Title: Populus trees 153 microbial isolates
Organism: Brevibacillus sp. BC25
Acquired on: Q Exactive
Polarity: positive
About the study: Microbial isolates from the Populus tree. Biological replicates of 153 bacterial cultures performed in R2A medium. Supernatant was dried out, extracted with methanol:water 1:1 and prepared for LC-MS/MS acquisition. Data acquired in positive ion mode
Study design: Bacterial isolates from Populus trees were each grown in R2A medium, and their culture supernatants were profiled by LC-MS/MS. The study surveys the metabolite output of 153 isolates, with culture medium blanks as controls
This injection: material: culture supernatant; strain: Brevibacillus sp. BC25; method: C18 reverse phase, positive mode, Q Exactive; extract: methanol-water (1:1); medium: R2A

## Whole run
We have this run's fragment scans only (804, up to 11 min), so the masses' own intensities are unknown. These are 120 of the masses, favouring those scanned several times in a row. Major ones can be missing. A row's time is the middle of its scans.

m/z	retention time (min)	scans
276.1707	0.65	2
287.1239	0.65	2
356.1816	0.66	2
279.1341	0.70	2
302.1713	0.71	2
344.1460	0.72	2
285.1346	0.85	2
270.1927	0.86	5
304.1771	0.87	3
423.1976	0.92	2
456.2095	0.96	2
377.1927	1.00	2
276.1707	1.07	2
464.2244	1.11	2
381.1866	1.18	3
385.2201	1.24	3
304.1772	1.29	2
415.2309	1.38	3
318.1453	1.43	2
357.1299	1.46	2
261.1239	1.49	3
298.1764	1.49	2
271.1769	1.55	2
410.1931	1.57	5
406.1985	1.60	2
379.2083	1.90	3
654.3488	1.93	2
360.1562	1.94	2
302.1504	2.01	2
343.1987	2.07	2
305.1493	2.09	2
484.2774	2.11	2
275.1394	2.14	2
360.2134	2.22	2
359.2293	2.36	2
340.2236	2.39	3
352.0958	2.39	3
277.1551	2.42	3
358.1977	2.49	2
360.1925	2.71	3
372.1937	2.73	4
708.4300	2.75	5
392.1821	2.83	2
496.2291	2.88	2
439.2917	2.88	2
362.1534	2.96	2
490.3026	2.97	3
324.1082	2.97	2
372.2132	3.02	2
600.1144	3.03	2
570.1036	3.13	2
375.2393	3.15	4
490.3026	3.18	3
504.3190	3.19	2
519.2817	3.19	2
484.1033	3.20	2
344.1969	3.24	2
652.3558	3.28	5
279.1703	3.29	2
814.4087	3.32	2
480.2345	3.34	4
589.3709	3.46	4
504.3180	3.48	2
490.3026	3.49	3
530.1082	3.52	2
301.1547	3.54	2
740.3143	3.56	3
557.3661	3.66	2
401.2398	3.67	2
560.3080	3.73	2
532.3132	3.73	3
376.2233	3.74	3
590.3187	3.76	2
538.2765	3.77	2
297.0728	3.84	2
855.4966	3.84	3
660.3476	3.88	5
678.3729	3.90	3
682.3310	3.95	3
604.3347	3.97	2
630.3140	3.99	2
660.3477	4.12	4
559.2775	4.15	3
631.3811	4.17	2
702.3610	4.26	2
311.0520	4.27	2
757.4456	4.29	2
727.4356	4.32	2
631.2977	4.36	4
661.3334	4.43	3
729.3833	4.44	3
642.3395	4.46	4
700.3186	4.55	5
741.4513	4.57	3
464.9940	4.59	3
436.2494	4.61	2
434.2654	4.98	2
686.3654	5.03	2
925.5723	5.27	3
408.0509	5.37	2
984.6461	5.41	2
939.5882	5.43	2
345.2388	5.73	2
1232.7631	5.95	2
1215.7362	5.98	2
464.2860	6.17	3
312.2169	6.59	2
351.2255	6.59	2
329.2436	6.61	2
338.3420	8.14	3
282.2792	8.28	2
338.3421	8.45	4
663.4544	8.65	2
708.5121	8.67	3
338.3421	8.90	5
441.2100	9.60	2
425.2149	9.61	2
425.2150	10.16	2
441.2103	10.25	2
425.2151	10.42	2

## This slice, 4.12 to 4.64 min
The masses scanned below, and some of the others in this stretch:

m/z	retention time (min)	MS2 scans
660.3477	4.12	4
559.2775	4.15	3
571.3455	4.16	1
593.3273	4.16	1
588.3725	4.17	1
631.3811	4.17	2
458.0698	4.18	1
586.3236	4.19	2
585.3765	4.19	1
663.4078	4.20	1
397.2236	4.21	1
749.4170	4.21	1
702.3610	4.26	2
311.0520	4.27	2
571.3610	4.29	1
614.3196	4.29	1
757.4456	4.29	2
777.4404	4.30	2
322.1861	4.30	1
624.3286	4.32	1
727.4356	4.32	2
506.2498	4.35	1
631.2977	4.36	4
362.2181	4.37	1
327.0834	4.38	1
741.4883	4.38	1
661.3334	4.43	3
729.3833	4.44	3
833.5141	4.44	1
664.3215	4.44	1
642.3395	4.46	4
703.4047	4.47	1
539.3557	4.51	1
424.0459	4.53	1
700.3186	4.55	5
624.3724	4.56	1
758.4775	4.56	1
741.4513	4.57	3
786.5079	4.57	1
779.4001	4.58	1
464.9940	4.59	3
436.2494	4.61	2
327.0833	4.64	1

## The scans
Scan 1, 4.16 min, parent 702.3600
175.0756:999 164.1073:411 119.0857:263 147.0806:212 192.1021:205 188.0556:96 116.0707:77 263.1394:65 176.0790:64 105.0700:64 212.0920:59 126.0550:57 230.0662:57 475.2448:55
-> Ranked ion formulas (unconfirmed): C36H52N3O11+, score 0.16. By mass alone: 164.1073 C10H14NO+, 126.0550 C6H8NO2+, 119.0857 C9H11+, 116.0707 C5H10NO2+, 105.0700 C8H9+.

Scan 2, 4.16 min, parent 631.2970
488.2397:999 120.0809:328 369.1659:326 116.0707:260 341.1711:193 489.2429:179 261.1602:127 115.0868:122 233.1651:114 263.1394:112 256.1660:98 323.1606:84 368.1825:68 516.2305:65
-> Ion C31H43N4O10+, likely [M+H]+ of C31H42N4O10; structure open. (p = 0.86).
Assigned peaks: m/z 115.0868 C5H11N2O+; m/z 116.0707 C5H10NO2+; m/z 233.1651 C14H21N2O+; m/z 256.1660 C12H22N3O3+; m/z 261.1602 C15H21N2O2+; m/z 263.1394 C14H19N2O3+; m/z 323.1606 C16H23N2O5+; m/z 341.1711 C16H25N2O6+; m/z 368.1825 C17H26N3O6+; m/z 369.1659 C17H25N2O7+; m/z 488.2397 C25H34N3O7+

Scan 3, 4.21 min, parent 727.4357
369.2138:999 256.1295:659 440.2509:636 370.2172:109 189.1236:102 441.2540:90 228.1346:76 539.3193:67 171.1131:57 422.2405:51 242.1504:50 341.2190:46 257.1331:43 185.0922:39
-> Ion C33H59N8O10+, likely [M+H]+ of C33H58N8O10; structure open. (p = 0.84).
Assigned peaks: m/z 171.1131 C8H15N2O2+; m/z 189.1236 C8H17N2O3+; m/z 228.1346 C10H18N3O3+; m/z 242.1504 C11H20N3O3+; m/z 256.1295 C11H18N3O4+; m/z 539.3193 C25H43N6O7+

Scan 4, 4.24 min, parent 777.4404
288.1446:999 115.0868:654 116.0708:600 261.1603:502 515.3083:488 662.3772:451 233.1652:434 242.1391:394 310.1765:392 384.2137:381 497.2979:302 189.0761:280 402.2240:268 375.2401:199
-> By mass alone: 116.0708 C5H10NO2+, 115.0868 C5H11N2O+.

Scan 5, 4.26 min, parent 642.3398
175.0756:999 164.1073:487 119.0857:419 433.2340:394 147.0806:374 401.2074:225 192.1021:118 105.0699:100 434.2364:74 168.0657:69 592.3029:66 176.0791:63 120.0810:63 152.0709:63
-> Ranked ion formulas (unconfirmed): C34H48N3O9+, score 0.14. By mass alone: 168.0657 C8H10NO3+, 164.1073 C10H14NO+, 152.0709 C8H10NO2+, 119.0857 C9H11+, 105.0699 C8H9+.

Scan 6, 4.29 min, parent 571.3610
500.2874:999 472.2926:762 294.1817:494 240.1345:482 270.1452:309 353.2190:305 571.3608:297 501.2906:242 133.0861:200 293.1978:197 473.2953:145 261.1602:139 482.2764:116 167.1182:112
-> Ion C30H47N6O5+, likely [M+H]+ of C30H46N6O5; structure open. (p = 0.99).
Assigned peaks: m/z 167.1182 C9H15N2O+; m/z 240.1345 C11H18N3O3+; m/z 261.1602 C15H21N2O2+; m/z 270.1452 C12H20N3O4+; m/z 293.1978 C15H25N4O2+; m/z 294.1817 C15H24N3O3+; m/z 353.2190 C17H29N4O4+; m/z 472.2926 C25H38N5O4+ (C5H9NO lost); m/z 482.2764 C26H36N5O4+ (C4H11NO lost); m/z 500.2874 C26H38N5O5+ (C4H9N lost); m/z 571.3608 C30H47N6O5+ (precursor)

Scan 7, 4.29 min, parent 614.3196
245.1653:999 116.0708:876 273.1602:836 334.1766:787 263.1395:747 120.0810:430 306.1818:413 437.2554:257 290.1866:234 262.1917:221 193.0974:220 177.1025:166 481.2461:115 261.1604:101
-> By mass alone: 116.0708 C5H10NO2+.

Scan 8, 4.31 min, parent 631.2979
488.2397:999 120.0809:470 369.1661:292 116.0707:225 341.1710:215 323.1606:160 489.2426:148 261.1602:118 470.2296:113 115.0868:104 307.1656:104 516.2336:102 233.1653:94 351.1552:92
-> Ion C31H43N4O10+, likely [M+H]+ of C31H42N4O10; structure open. (p = 0.86).
Assigned peaks: m/z 115.0868 C5H11N2O+; m/z 116.0707 C5H10NO2+; m/z 233.1653 C14H21N2O+; m/z 261.1602 C15H21N2O2+; m/z 307.1656 C16H23N2O4+; m/z 323.1606 C16H23N2O5+; m/z 341.1710 C16H25N2O6+; m/z 351.1552 C17H23N2O6+; m/z 369.1661 C17H25N2O7+; m/z 470.2296 C25H32N3O6+; m/z 488.2397 C25H34N3O7+; m/z 516.2336 C26H34N3O8+

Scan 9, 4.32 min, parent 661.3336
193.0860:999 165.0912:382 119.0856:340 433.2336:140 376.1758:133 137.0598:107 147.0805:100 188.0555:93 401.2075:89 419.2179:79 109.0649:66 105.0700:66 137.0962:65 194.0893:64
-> Ranked ion formulas (unconfirmed): C34H49N2O11+, score 0.25. By mass alone: 137.0962 C9H13O+, 119.0856 C9H11+, 109.0649 C7H9O+, 105.0700 C8H9+.

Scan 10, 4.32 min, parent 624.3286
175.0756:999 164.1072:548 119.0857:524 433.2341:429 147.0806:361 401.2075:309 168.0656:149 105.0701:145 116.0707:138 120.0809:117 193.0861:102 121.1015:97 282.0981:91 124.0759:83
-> Ranked ion formulas (unconfirmed): C34H46N3O8+, score 0.15. By mass alone: 168.0656 C8H10NO3+, 164.1072 C10H14NO+, 124.0759 C7H10NO+, 121.1015 C9H13+, 119.0857 C9H11+, 116.0707 C5H10NO2+, 105.0701 C8H9+.

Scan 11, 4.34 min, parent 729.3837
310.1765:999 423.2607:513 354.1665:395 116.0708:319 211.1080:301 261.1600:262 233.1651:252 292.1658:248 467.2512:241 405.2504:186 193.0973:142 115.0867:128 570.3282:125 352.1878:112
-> By mass alone: 116.0708 C5H10NO2+, 115.0867 C5H11N2O+.

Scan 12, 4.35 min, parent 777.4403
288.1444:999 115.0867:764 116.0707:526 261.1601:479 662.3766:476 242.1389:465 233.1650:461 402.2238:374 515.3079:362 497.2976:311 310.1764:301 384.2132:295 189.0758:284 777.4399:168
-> By mass alone: 116.0707 C5H10NO2+, 115.0867 C5H11N2O+.

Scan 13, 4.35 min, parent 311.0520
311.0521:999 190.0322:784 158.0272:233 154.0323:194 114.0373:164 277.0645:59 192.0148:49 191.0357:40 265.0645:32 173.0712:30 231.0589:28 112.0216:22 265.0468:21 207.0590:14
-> Likely O=C(O)C1CSC(C2CSC(c3ccccc3O)=N2)N1 (C13H14N2O3S2, [M+H]+). (p = 0.75).
Assigned peaks: m/z 114.0373 C5H8NS+; m/z 154.0323 C7H8NOS+; m/z 158.0272 C6H8NO2S+; m/z 190.0322 C10H8NOS+; m/z 192.0148 C6H10NO2S2+; m/z 265.0645 C12H13N2O3S+ (CH2S lost); m/z 277.0645 C13H13N2O3S+ (H2S lost); m/z 311.0521 C13H15N2O3S2+ (precursor)
Ranked candidates for C13H14N2O3S2 [M+H]+: O=C(O)C1CSC(C2CSC(c3ccccc3O)=N2)N1 (0.75); not listed (0.25)

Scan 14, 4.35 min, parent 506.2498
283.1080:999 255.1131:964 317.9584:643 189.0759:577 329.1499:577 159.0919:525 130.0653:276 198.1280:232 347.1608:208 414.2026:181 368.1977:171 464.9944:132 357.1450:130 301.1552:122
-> By mass alone: 159.0919 C10H11N2+, 130.0653 C9H8N+. Commonly read as 159.0919 (tryptophan immonium), 130.0653 (indole methylene), though other structures fit.

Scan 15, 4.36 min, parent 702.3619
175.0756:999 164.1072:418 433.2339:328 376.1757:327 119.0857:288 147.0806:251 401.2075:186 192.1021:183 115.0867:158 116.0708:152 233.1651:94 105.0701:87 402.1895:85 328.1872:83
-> By mass alone: 164.1072 C10H14NO+, 119.0857 C9H11+, 116.0708 C5H10NO2+, 115.0867 C5H11N2O+, 105.0701 C8H9+.

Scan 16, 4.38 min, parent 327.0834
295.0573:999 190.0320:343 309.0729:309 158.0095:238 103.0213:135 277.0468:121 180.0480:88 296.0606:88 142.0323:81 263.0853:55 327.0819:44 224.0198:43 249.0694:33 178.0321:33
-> Ion C14H19N2O3S2+, likely [M+H]+ of C14H18N2O3S2; structure open. (p = 0.98).
Assigned peaks: m/z 103.0213 C4H7OS+; m/z 142.0323 C6H8NOS+; m/z 158.0095 C6H8NS2+; m/z 180.0480 C9H10NOS+; m/z 190.0320 C10H8NOS+; m/z 224.0198 C10H10NOS2+; m/z 263.0853 C13H15N2O2S+ (CH4OS lost); m/z 277.0468 C13H13N2OS2+; m/z 295.0573 C13H15N2O2S2+ (CH4O lost); m/z 309.0729 C14H17N2O2S2+ (H2O lost); m/z 327.0819 C14H19N2O3S2+ (precursor)
Ranked candidates for C14H18N2O3S2 [M+H]+: COC(O)C1CSC(C2CSC(c3ccccc3O)=N2)N1 (in silico) (0.20); not listed (0.80)

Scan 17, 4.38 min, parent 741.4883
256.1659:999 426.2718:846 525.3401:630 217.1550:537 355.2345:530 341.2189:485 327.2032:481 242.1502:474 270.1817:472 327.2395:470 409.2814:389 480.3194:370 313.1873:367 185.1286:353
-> [M+H]+ of C35H64N8O9; a weak lead is CCC(C)C(NC(=O)C(C)NC(=O)C(C)NC(=O)CNC(=O)C(CC(C)C)NC(=O)C(NC(=O)C(N)C(C)C)C(C)C)C(=O)NC(C(=O)O)C(C)C or something close to it. (p = 0.50).
Assigned peaks: m/z 185.1286 C9H17N2O2+; m/z 217.1550 C10H21N2O3+; m/z 242.1502 C11H20N3O3+; m/z 256.1659 C12H22N3O3+; m/z 270.1817 C13H24N3O3+; m/z 313.1873 C14H25N4O4+; m/z 327.2395 C16H31N4O3+; m/z 480.3194 C24H42N5O5+; m/z 525.3401 C25H45N6O6+

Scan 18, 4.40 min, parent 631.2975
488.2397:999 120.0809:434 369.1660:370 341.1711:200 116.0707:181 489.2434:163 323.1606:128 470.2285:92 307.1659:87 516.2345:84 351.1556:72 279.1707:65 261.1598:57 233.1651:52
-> Ion C31H43N4O10+, likely [M+H]+ of C31H42N4O10; structure open. (p = 0.86).
Assigned peaks: m/z 116.0707 C5H10NO2+; m/z 233.1651 C14H21N2O+; m/z 261.1598 C15H21N2O2+; m/z 279.1707 C15H23N2O3+; m/z 307.1659 C16H23N2O4+; m/z 323.1606 C16H23N2O5+; m/z 341.1711 C16H25N2O6+; m/z 351.1556 C17H23N2O6+; m/z 369.1660 C17H25N2O7+; m/z 470.2285 C25H32N3O6+; m/z 488.2397 C25H34N3O7+; m/z 516.2345 C26H34N3O8+

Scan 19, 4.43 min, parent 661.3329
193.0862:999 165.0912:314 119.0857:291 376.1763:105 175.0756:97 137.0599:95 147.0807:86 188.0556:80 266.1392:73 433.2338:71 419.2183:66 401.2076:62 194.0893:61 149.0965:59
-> Ranked ion formulas (unconfirmed): C34H49N2O11+, score 0.26. By mass alone: 149.0965 C10H13O+, 119.0857 C9H11+.

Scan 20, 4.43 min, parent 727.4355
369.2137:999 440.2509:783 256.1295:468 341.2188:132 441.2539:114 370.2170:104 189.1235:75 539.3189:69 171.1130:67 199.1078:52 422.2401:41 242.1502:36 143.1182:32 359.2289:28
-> Ion C33H59N8O10+, likely [M+H]+ of C33H58N8O10; structure open. (p = 0.84).
Assigned peaks: m/z 171.1130 C8H15N2O2+; m/z 189.1235 C8H17N2O3+; m/z 199.1078 C9H15N2O3+; m/z 256.1295 C11H18N3O4+; m/z 539.3189 C25H43N6O7+

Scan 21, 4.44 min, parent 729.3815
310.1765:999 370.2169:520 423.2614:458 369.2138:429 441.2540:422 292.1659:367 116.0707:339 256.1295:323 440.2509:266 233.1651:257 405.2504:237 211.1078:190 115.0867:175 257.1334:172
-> By mass alone: 116.0707 C5H10NO2+, 115.0867 C5H11N2O+.

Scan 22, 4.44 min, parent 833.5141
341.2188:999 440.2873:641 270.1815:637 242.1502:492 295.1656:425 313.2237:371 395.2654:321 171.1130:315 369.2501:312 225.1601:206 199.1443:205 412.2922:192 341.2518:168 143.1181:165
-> By mass alone: 171.1130 C8H15N2O2+, 143.1181 C7H15N2O+.

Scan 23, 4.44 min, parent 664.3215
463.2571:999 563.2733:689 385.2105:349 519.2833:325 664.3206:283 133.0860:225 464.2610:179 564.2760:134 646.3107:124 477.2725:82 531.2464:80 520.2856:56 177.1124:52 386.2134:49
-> Losses from the precursor: H2O to 646.3107. By mass alone: 133.0860 C6H13O3+. Commonly read as 133.0860 (polyethylene glycol unit), though other structures fit.

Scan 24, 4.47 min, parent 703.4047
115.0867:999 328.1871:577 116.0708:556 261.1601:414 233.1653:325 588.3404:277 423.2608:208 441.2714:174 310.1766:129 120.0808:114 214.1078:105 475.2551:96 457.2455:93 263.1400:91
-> By mass alone: 116.0708 C5H10NO2+, 115.0867 C5H11N2O+.

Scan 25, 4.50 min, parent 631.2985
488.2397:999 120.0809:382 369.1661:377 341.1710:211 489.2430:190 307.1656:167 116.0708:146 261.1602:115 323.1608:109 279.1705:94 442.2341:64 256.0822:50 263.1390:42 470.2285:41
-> Ion C31H43N4O10+, likely [M+H]+ of C31H42N4O10; structure open. (p = 0.85).
Assigned peaks: m/z 116.0708 C5H10NO2+; m/z 256.0822 C11H14NO6+; m/z 261.1602 C15H21N2O2+; m/z 263.1390 C14H19N2O3+; m/z 279.1705 C15H23N2O3+; m/z 307.1656 C16H23N2O4+; m/z 323.1608 C16H23N2O5+; m/z 341.1710 C16H25N2O6+; m/z 369.1661 C17H25N2O7+; m/z 442.2341 C24H32N3O5+; m/z 470.2285 C25H32N3O6+; m/z 488.2397 C25H34N3O7+

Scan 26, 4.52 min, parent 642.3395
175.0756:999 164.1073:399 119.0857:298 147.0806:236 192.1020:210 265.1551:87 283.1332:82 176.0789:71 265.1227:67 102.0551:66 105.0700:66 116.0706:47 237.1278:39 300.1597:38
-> Ranked ion formulas (unconfirmed): C34H48N3O9+, score 0.10. By mass alone: 164.1073 C10H14NO+, 119.0857 C9H11+, 105.0700 C8H9+, 102.0551 C4H8NO2+.

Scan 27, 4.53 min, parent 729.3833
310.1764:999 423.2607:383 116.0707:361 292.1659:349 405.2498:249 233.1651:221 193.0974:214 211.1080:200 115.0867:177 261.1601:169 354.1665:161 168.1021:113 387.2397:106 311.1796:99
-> By mass alone: 116.0707 C5H10NO2+, 115.0867 C5H11N2O+.

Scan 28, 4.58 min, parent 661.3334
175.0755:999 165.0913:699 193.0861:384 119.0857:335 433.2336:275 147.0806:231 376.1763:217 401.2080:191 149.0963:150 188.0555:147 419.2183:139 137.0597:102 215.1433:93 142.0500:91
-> Ranked ion formulas (unconfirmed): C34H49N2O11+, score 0.26. By mass alone: 149.0963 C10H13O+, 142.0500 C6H8NO3+, 119.0857 C9H11+.

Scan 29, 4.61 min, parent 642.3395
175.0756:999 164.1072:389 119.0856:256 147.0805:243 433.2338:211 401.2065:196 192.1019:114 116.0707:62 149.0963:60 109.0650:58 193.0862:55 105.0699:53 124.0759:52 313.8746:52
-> By mass alone: 164.1072 C10H14NO+, 149.0963 C10H13O+, 124.0759 C7H10NO+, 119.0856 C9H11+, 116.0707 C5H10NO2+, 109.0650 C7H9O+, 105.0699 C8H9+.

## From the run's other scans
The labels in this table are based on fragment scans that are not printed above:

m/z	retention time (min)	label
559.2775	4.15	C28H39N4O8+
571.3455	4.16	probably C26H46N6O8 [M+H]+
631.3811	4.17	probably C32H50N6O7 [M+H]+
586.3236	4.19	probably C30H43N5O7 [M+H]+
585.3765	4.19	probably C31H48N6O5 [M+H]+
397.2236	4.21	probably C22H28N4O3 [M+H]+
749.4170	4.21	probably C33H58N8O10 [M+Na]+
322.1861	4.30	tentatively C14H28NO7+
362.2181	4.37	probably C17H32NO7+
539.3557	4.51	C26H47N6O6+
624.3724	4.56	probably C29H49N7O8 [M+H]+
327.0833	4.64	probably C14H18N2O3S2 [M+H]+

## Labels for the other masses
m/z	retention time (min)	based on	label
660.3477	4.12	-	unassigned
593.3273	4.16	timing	probably [M+Na]+ of the molecule that gives 571.3455 (C26H46N6O8)
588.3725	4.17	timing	probably [M+NH4]+ of the molecule that gives 571.3455 (C26H46N6O8)
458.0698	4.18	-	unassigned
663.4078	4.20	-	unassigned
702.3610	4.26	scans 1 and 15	unassigned
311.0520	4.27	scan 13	likely O=C(O)C1CSC(C2CSC(c3ccccc3O)=N2)N1, C13H14N2O3S2 [M+H]+
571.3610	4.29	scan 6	probably C30H46N6O5 [M+H]+
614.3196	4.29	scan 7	unassigned
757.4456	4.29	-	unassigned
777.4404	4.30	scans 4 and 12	unassigned
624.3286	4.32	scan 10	unassigned
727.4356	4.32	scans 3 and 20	probably C33H58N8O10 [M+H]+
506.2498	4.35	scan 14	unassigned
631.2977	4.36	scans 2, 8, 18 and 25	probably C31H42N4O10 [M+H]+
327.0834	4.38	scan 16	probably C14H18N2O3S2 [M+H]+
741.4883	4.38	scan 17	tentatively CCC(C)C(NC(=O)C(C)NC(=O)C(C)NC(=O)CNC(=O)C(CC(C)C)NC(=O)C(NC(=O)C(N)C(C)C)C(C)C)C(=O)NC(C(=O)O)C(C)C or an isomer, C35H64N8O9 [M+H]+
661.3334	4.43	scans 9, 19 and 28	unassigned
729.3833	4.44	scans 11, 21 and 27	unassigned
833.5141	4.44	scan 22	unassigned
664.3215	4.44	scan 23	unassigned
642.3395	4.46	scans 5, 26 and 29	unassigned
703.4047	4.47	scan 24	unassigned
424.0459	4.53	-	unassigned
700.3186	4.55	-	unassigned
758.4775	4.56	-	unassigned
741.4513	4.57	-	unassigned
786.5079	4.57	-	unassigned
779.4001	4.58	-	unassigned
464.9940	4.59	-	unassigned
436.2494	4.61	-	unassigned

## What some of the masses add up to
- At 4.16 min, 3 masses probably come from one molecule, C26H46N6O8: 571.3455 [M+H]+, 593.3273 [M+Na]+ and 588.3725 [M+NH4]+.